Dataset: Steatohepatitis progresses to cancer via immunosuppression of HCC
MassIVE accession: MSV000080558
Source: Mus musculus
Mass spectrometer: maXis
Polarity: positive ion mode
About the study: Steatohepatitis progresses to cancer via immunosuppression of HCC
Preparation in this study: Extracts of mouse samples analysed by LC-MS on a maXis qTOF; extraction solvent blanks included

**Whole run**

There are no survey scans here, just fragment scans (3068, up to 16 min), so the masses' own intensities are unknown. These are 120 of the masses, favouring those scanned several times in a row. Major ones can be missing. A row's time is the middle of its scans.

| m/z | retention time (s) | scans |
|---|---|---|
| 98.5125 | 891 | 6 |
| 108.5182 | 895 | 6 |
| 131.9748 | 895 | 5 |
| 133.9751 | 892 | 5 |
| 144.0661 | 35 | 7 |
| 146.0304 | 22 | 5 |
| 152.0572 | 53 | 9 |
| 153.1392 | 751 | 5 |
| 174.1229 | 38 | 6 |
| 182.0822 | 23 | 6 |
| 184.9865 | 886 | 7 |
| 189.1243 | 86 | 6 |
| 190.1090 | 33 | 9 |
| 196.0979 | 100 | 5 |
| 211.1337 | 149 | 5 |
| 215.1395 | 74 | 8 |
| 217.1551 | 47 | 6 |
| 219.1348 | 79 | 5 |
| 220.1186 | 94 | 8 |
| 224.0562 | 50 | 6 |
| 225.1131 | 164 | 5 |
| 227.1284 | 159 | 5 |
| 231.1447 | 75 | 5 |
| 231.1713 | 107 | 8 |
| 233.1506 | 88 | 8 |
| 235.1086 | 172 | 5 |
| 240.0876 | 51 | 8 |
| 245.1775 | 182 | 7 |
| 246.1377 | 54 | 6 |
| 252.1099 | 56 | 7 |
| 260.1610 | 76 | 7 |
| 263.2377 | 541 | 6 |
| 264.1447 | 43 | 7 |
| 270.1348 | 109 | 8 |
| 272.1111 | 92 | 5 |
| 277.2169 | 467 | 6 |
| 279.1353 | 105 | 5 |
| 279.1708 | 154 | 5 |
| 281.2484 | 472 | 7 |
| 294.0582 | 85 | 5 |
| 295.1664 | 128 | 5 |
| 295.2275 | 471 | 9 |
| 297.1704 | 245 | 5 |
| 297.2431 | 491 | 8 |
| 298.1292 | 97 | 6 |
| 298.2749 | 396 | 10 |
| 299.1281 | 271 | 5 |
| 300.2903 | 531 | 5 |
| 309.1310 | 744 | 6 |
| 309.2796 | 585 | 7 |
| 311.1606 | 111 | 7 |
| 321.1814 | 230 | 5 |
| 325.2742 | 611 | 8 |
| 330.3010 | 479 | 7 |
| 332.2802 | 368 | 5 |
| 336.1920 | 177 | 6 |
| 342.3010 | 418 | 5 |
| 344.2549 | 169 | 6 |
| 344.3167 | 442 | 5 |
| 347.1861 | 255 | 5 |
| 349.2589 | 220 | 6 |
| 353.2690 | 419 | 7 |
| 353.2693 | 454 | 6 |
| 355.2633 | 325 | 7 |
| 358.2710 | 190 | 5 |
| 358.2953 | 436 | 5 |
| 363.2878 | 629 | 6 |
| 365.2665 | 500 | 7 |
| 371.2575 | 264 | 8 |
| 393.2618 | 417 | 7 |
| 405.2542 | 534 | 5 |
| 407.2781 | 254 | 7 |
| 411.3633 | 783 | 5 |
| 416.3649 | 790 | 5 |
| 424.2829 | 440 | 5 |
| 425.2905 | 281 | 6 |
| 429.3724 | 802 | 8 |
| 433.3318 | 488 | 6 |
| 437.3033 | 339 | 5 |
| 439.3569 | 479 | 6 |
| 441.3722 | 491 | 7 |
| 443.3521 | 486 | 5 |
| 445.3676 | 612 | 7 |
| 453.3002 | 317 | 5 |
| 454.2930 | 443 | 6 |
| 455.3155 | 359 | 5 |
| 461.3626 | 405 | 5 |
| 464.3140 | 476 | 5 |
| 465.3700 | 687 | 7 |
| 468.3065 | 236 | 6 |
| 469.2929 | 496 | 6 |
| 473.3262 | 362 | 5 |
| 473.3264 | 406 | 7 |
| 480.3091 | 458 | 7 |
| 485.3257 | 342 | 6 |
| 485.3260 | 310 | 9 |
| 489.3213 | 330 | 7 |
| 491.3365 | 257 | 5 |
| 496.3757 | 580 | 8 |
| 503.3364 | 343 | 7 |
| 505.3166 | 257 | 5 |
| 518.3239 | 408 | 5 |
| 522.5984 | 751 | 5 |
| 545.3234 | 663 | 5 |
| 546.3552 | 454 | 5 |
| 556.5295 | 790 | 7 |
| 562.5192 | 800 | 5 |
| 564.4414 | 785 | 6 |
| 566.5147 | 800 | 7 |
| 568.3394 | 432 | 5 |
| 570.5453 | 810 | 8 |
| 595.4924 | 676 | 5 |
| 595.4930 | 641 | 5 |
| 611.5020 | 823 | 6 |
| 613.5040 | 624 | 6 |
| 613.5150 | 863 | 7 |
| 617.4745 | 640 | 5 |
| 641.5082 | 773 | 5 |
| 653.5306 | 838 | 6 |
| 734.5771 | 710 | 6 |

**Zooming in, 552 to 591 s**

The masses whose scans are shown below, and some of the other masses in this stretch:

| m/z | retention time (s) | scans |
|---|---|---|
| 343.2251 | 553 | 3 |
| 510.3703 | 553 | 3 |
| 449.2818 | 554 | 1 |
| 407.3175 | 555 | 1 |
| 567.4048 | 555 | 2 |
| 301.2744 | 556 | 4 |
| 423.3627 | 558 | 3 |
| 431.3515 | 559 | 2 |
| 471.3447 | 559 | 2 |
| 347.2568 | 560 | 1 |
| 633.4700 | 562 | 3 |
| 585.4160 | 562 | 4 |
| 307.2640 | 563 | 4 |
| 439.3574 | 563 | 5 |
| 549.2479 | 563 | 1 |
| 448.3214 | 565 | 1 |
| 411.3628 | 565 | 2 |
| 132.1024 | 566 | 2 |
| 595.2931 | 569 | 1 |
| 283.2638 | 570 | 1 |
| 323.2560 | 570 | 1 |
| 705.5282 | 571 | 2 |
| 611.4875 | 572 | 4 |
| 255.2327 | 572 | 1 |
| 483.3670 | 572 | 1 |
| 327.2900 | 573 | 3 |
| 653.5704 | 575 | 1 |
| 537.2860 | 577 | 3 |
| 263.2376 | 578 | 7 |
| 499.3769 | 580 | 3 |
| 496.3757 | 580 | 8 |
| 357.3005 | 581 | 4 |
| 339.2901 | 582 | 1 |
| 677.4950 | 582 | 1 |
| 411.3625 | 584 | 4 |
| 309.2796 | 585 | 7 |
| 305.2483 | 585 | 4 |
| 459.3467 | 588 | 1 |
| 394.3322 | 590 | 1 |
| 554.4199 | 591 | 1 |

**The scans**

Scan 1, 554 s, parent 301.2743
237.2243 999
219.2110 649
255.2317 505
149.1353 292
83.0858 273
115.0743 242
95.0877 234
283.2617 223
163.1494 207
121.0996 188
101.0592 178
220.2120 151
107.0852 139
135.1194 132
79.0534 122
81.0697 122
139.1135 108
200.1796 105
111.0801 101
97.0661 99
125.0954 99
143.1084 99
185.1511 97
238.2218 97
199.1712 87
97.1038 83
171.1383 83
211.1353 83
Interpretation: C18H37O3+; most likely C18H36O3 as [M+H]+. No structure assigned. Likely class: Fatty Acyls.
Peak formulas, by exact mass:
283.2617 C18H35O2+ loss of H2O
255.2317 C16H31O2+ loss of C2H6O
219.2110 C16H27+
199.1712 C12H23O2+ loss of C6H14O
171.1383 C10H19O2+ loss of C8H18O
163.1494 C12H19+
125.0954 C8H13O+
115.0743 C6H11O2+ loss of C12H26O
111.0801 C7H11O+
107.0852 C8H11+
101.0592 C5H9O2+
97.0661 C6H9O+
83.0858 C6H11+
81.0697 C6H9+
79.0534 C6H7+
Ranked candidates for C18H36O3 [M+H]+:
0.06 ethyl 10-hydroxyhexadecanoate, CCCCCCC(O)CCCCCCCCC(=O)OCC
0.05 ethyl 11-hydroxyhexadecanoate, CCCCCC(O)CCCCCCCCCC(=O)OCC
0.04 ethyl 16-hydroxyhexadecanoate, CCOC(=O)CCCCCCCCCCCCCCCO
0.85 not listed

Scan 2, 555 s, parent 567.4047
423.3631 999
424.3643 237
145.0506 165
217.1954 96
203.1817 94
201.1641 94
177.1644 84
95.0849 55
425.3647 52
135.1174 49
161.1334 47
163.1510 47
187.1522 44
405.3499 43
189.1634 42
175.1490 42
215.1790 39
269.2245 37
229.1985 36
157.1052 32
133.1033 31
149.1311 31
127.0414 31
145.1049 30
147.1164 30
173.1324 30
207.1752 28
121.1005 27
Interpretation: Tentative composition C36H55O5+. Likely class: Prenol lipids.
Peak formulas, by exact mass:
423.3631 C30H47O+ loss of C6H8O4
405.3499 C30H45+ loss of C6H10O5
217.1954 C16H25+
201.1641 C15H21+
189.1634 C14H21+
177.1644 C13H21+
175.1490 C13H19+
161.1334 C12H17+
145.0506 C6H9O4+
135.1174 C10H15+
95.0849 C7H11+
Ranked candidates for C36H56O6 [M+H-H2O]+:
0.14 CC1=C(O)C(=O)CC(OC2CC(C)(C)CC3C4=CCC5C6(C)CCC(O)C(C)(CO)C6CCC5(C)C4(C)CCC23C)O1
0.86 not listed

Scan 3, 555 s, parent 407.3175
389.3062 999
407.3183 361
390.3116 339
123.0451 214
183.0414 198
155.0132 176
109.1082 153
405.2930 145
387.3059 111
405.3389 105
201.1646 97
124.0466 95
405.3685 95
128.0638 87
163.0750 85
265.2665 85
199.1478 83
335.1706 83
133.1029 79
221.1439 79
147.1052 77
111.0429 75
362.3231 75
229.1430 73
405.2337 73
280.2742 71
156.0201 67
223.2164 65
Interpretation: Tentative composition C25H43O4+.
Peak formulas, by exact mass:
407.3183 precursor
389.3062 C25H41O3+ loss of H2O
229.1430 C12H21O4+ loss of C13H22
201.1646 C15H21+
199.1478 C15H19+
163.0750 C10H11O2+
133.1029 C10H13+
123.0451 C7H7O2+

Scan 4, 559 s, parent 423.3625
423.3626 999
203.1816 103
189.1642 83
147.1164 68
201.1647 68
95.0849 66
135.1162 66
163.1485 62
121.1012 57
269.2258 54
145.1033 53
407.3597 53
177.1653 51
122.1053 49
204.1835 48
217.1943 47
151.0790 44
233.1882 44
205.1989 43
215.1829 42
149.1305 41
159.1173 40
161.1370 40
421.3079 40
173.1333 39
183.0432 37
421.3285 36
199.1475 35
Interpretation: Ion formula C30H47O+; adduct and structure open.

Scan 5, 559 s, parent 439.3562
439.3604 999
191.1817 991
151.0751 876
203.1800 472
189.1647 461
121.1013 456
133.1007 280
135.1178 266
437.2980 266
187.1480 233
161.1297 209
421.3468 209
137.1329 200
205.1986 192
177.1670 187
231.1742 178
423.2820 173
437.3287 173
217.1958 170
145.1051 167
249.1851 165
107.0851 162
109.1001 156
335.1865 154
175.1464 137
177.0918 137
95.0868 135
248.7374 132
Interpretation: Ion formula C30H47O2+; adduct and structure open.
Peak formulas, by exact mass:
439.3604 precursor
421.3468 C30H45O+ loss of H2O
249.1851 C16H25O2+ loss of C14H22
231.1742 C16H23O+
217.1958 C16H25+
203.1800 C15H23+
189.1647 C14H21+
187.1480 C14H19+
177.0918 C11H13O2+
151.0751 C9H11O2+
137.1329 C10H17+
135.1178 C10H15+
133.1007 C10H13+
121.1013 C9H13+
109.1001 C8H13+
107.0851 C8H11+
95.0868 C7H11+

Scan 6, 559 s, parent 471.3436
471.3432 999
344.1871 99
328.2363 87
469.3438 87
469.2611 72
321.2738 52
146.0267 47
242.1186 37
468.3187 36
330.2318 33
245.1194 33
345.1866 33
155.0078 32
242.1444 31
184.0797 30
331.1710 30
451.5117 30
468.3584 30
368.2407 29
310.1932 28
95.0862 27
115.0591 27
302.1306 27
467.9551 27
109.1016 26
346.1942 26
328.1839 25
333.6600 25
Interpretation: Low-mass fragments fit 109.1016 C8H13+, 95.0862 C7H11+.

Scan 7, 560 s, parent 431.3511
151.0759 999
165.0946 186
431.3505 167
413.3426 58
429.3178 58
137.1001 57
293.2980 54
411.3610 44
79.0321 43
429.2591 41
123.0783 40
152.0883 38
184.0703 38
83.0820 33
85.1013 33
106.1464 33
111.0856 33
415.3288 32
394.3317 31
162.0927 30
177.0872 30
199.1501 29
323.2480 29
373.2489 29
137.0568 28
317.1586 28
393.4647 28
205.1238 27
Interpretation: Tentative composition C28H47O3+.
Peak formulas, by exact mass:
431.3505 precursor
413.3426 C28H45O2+ loss of H2O
151.0759 C9H11O2+

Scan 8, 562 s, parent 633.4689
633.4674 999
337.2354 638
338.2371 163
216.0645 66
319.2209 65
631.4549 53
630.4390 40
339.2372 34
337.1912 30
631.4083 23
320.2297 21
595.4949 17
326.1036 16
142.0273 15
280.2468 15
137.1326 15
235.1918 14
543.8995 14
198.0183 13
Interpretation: Tentative composition C36H66NaO7+.
Ranked candidates for C36H66O7 [M+Na]+:
0.06 CCCCCC=CCC(O)C(O)CCCCCCCC(=O)OC(CCCCCCCC(=O)O)C(O)CC=CCCCCC (in silico)
0.03 CCCCCC=CCC(O)C(O)CCCCCCCC(=O)OC(CC=CCCCCC)C(O)CCCCCCCC(=O)O (in silico)
0.03 CCCCCCC(O)CC=CCCCCCCC(O)C(=O)OC(CCCCCCC=CCC(O)CCCCCC)C(=O)O (in silico)
0.88 not listed

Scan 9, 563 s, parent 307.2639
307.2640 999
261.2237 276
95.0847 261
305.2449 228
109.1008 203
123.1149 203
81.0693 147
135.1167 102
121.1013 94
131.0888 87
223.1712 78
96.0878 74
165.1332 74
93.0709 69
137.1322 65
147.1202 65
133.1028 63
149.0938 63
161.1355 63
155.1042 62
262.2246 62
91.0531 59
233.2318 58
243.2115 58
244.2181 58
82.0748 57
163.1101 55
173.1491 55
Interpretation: Likely the lipid FA 18:3 ethyl ester (C20H34O2, [M+H]+).

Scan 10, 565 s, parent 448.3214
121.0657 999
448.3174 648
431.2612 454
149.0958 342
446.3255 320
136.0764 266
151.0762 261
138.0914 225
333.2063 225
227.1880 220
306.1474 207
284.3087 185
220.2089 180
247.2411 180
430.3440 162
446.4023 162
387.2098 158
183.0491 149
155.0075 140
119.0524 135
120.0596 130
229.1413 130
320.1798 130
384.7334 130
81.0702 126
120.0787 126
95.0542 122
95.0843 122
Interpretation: Low-mass fragments fit 81.0702 C6H9+.

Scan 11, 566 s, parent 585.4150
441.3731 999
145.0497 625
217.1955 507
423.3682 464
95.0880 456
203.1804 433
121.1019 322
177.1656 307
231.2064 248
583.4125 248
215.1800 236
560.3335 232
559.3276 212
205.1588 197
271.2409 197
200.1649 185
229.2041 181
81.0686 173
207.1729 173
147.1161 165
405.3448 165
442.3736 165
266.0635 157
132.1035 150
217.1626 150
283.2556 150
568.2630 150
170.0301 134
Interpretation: Tentatively Bevirimat, C=C(C)C1CCC2(C(=O)O)CCC3(C)C(CCC4C5(C)CCC(OC(=O)CC(C)(C)C(=O)O)C(C)(C)C5CCC43C)C12 (C36H56O6, [M+H]+).

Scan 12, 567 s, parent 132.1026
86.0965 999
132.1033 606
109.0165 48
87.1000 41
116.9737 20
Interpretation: [M+H]+ of C6H13NO2; a weak lead is Leucine, CC(C)CC(N)C(=O)O or something close to it.
Peak formulas, by exact mass:
132.1033 precursor
86.0965 C5H12N+ loss of CH2O2

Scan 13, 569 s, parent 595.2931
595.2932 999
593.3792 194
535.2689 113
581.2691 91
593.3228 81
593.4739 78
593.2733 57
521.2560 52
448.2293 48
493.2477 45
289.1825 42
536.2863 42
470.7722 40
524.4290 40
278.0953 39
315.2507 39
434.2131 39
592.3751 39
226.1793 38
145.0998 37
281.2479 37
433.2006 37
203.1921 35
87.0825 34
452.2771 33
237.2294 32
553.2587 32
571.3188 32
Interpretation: Tentative composition C35H39N4O5+. This scan alone may not settle the call.

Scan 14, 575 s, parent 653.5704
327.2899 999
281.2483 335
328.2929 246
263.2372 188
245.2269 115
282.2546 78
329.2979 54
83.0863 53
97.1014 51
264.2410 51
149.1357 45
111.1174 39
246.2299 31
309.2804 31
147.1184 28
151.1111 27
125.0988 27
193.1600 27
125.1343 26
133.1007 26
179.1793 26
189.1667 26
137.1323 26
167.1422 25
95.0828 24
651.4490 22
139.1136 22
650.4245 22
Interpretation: Ion formula C40H77O6+; adduct and structure open.
Peak formulas, by exact mass:
327.2899 C20H39O3+
281.2483 C18H33O2+
263.2372 C18H31O+
245.2269 C18H29+
97.1014 C7H13+
83.0863 C6H11+

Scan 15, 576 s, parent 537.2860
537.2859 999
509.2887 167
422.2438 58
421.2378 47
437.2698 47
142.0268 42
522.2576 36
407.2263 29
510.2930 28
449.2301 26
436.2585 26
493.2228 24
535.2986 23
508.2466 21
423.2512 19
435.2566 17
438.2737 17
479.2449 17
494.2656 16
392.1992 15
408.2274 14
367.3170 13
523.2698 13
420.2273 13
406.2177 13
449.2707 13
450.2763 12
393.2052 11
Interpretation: C33H37N4O3+; most likely C33H36N4O3 as [M+H]+. No structure assigned. This scan alone may not settle the call.
Peak formulas, by exact mass:
537.2859 precursor
523.2698 C32H35N4O3+ loss of CH2
509.2887 C32H37N4O2+ loss of CO
493.2228 C30H29N4O3+ loss of C3H8
479.2449 C30H31N4O2+ loss of C3H6O
449.2707 C30H33N4+ loss of C3H4O3
437.2698 C29H33N4+ loss of C4H4O3
435.2566 C29H31N4+ loss of C4H6O3
422.2438 C25H32N3O3+ loss of C8H5N
421.2378 C28H29N4+ loss of C5H8O3
420.2273 C25H30N3O3+ loss of C8H7N
407.2263 C27H27N4+ loss of C6H10O3
406.2177 C29H28NO+ loss of C4H9N3O2

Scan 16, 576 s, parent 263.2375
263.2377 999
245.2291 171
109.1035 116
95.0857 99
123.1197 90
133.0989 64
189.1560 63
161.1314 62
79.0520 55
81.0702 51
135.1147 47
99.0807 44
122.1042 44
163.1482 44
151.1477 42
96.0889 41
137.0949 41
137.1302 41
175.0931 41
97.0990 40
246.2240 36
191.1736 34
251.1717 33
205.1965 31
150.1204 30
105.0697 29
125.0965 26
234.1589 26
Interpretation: Ion formula C18H31O+; adduct and structure open.

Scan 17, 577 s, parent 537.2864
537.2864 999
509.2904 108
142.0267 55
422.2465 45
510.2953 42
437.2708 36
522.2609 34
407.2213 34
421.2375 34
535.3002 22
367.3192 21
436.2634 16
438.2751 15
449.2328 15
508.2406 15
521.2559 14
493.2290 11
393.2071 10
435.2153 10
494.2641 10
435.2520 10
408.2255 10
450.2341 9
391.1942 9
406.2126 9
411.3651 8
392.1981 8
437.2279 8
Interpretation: C33H37N4O3+; most likely C33H36N4O3 as [M+H]+. No structure assigned. This scan alone may not settle the call.
Peak formulas, by exact mass:
537.2864 precursor
521.2559 C32H33N4O3+ loss of CH4
509.2904 C32H37N4O2+ loss of CO
449.2328 C29H29N4O+ loss of C4H8O2
437.2708 C29H33N4+ loss of C4H4O3
435.2153 C28H27N4O+ loss of C5H10O2
421.2375 C28H29N4+ loss of C5H8O3
406.2126 C24H28N3O3+ loss of C9H9N
393.2071 C26H25N4+ loss of C7H12O3
392.1981 C23H26N3O3+ loss of C10H11N
391.1942 C26H23N4+ loss of C7H14O3

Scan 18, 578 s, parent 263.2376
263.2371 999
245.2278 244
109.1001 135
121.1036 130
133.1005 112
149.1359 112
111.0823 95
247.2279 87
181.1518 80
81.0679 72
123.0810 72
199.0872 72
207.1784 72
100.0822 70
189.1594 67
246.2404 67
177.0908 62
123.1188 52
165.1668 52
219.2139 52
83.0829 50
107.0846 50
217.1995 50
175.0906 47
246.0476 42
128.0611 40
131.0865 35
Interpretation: Ion formula C18H31O+; adduct and structure open.

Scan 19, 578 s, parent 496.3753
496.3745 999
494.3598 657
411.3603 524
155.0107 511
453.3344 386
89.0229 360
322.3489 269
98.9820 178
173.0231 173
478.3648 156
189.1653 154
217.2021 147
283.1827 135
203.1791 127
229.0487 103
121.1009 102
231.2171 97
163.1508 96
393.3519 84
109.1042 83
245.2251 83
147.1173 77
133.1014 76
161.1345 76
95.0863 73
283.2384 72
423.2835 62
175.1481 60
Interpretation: Ion formula C25H55NO6P+; adduct and structure open. Likely class: Glycerophospholipids. This scan alone may not settle the call.
Peak formulas, by exact mass:
496.3745 precursor
478.3648 C25H53NO5P+ loss of H2O
453.3344 C23H50O6P+ loss of C2H5N
393.3519 C22H50O3P+ loss of C3H5NO3
322.3489 C22H44N+
245.2251 C18H29+
203.1791 C15H23+
189.1653 C14H21+
175.1481 C13H19+
155.0107 C3H8O5P+
147.1173 C11H15+
133.1014 C10H13+
121.1009 C9H13+
95.0863 C7H11+
89.0229 C3H5O3+

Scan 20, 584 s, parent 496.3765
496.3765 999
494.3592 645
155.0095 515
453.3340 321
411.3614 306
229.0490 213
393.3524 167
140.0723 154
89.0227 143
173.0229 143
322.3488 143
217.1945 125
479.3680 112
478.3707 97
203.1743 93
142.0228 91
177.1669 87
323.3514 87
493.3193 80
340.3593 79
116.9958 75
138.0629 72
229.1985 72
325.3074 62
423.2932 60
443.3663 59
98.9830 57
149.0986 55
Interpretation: Tentative composition C25H55NO6P+. This scan alone may not settle the call.

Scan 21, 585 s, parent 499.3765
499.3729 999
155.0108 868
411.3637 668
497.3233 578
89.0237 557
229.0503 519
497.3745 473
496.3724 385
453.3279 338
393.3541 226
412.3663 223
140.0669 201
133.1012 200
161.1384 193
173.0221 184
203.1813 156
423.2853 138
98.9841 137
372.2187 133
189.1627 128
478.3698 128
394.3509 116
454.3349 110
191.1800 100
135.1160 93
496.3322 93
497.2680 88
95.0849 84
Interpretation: Low-mass fragments fit 133.1012 C10H13+, 89.0237 C3H5O3+.

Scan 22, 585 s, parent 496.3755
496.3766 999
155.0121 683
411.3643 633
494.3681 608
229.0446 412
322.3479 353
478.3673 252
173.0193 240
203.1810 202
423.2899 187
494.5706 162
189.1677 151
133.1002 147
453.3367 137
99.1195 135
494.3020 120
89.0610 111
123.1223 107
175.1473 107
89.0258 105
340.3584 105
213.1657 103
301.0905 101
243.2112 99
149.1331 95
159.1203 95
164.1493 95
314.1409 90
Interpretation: Ion formula C25H55NO6P+; adduct and structure open. This scan alone may not settle the call.

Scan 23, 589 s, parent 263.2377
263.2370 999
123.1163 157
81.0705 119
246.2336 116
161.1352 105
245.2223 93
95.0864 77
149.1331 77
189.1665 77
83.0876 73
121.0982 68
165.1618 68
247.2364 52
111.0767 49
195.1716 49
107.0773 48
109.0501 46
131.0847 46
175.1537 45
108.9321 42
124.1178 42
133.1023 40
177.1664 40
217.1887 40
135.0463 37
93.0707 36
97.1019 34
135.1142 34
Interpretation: Ion formula C18H31O+; adduct and structure open. May be an in-source fragment.

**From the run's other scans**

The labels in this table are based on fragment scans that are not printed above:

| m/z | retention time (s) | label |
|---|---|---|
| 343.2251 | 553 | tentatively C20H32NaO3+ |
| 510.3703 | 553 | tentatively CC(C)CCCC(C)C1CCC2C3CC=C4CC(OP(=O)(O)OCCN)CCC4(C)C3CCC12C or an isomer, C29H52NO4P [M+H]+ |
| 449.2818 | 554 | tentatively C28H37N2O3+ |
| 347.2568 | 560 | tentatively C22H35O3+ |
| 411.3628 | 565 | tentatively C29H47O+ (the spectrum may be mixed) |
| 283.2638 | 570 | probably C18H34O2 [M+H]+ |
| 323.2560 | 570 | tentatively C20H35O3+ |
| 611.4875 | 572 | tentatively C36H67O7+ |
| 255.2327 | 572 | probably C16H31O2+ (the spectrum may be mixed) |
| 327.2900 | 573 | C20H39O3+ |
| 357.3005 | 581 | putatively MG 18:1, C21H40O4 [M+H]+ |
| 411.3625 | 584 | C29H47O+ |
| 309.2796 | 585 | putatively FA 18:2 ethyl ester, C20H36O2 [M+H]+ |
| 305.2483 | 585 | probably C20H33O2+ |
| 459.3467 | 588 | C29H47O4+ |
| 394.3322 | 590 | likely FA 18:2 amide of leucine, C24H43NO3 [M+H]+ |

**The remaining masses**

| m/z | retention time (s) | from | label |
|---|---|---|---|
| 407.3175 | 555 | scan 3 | tentatively C25H43O4+ |
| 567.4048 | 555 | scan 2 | tentatively C36H55O5+ |
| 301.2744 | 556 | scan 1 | probably C18H36O3 [M+H]+ |
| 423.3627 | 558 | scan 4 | probably C30H47O+ |
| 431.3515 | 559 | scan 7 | tentatively C28H47O3+ |
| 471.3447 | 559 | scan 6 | unknown |
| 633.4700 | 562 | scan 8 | tentatively C36H66NaO7+ |
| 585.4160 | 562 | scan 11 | tentatively Bevirimat, C36H56O6 [M+H]+ |
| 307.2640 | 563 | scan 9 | likely FA 18:3 ethyl ester, C20H34O2 [M+H]+ |
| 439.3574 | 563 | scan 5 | C30H47O2+ |
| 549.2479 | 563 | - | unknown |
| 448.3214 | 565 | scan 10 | unknown |
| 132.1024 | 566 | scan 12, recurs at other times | tentatively Leucine or an isomer, C6H13NO2 [M+H]+ (perhaps background, or a peak's tail) |
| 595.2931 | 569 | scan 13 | tentatively C35H39N4O5+ |
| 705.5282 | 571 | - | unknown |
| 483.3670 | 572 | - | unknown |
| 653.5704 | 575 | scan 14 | C40H77O6+ |
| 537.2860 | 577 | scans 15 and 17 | probably C33H36N4O3 [M+H]+ |
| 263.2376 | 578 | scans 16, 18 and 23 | probably C18H31O+ |
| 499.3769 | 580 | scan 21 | unknown |
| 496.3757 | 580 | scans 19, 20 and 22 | probably C25H55NO6P+ |
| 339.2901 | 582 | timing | probably [M+H-H2O]+ of the molecule that gives 357.3005 (putatively MG 18:1) |
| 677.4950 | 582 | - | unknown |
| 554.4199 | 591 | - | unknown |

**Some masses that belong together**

- At 581 s, 2 masses probably come from one molecule, putatively MG 18:1 (C21H40O4): 357.3005 [M+H]+ and 339.2901 [M+H-H2O]+.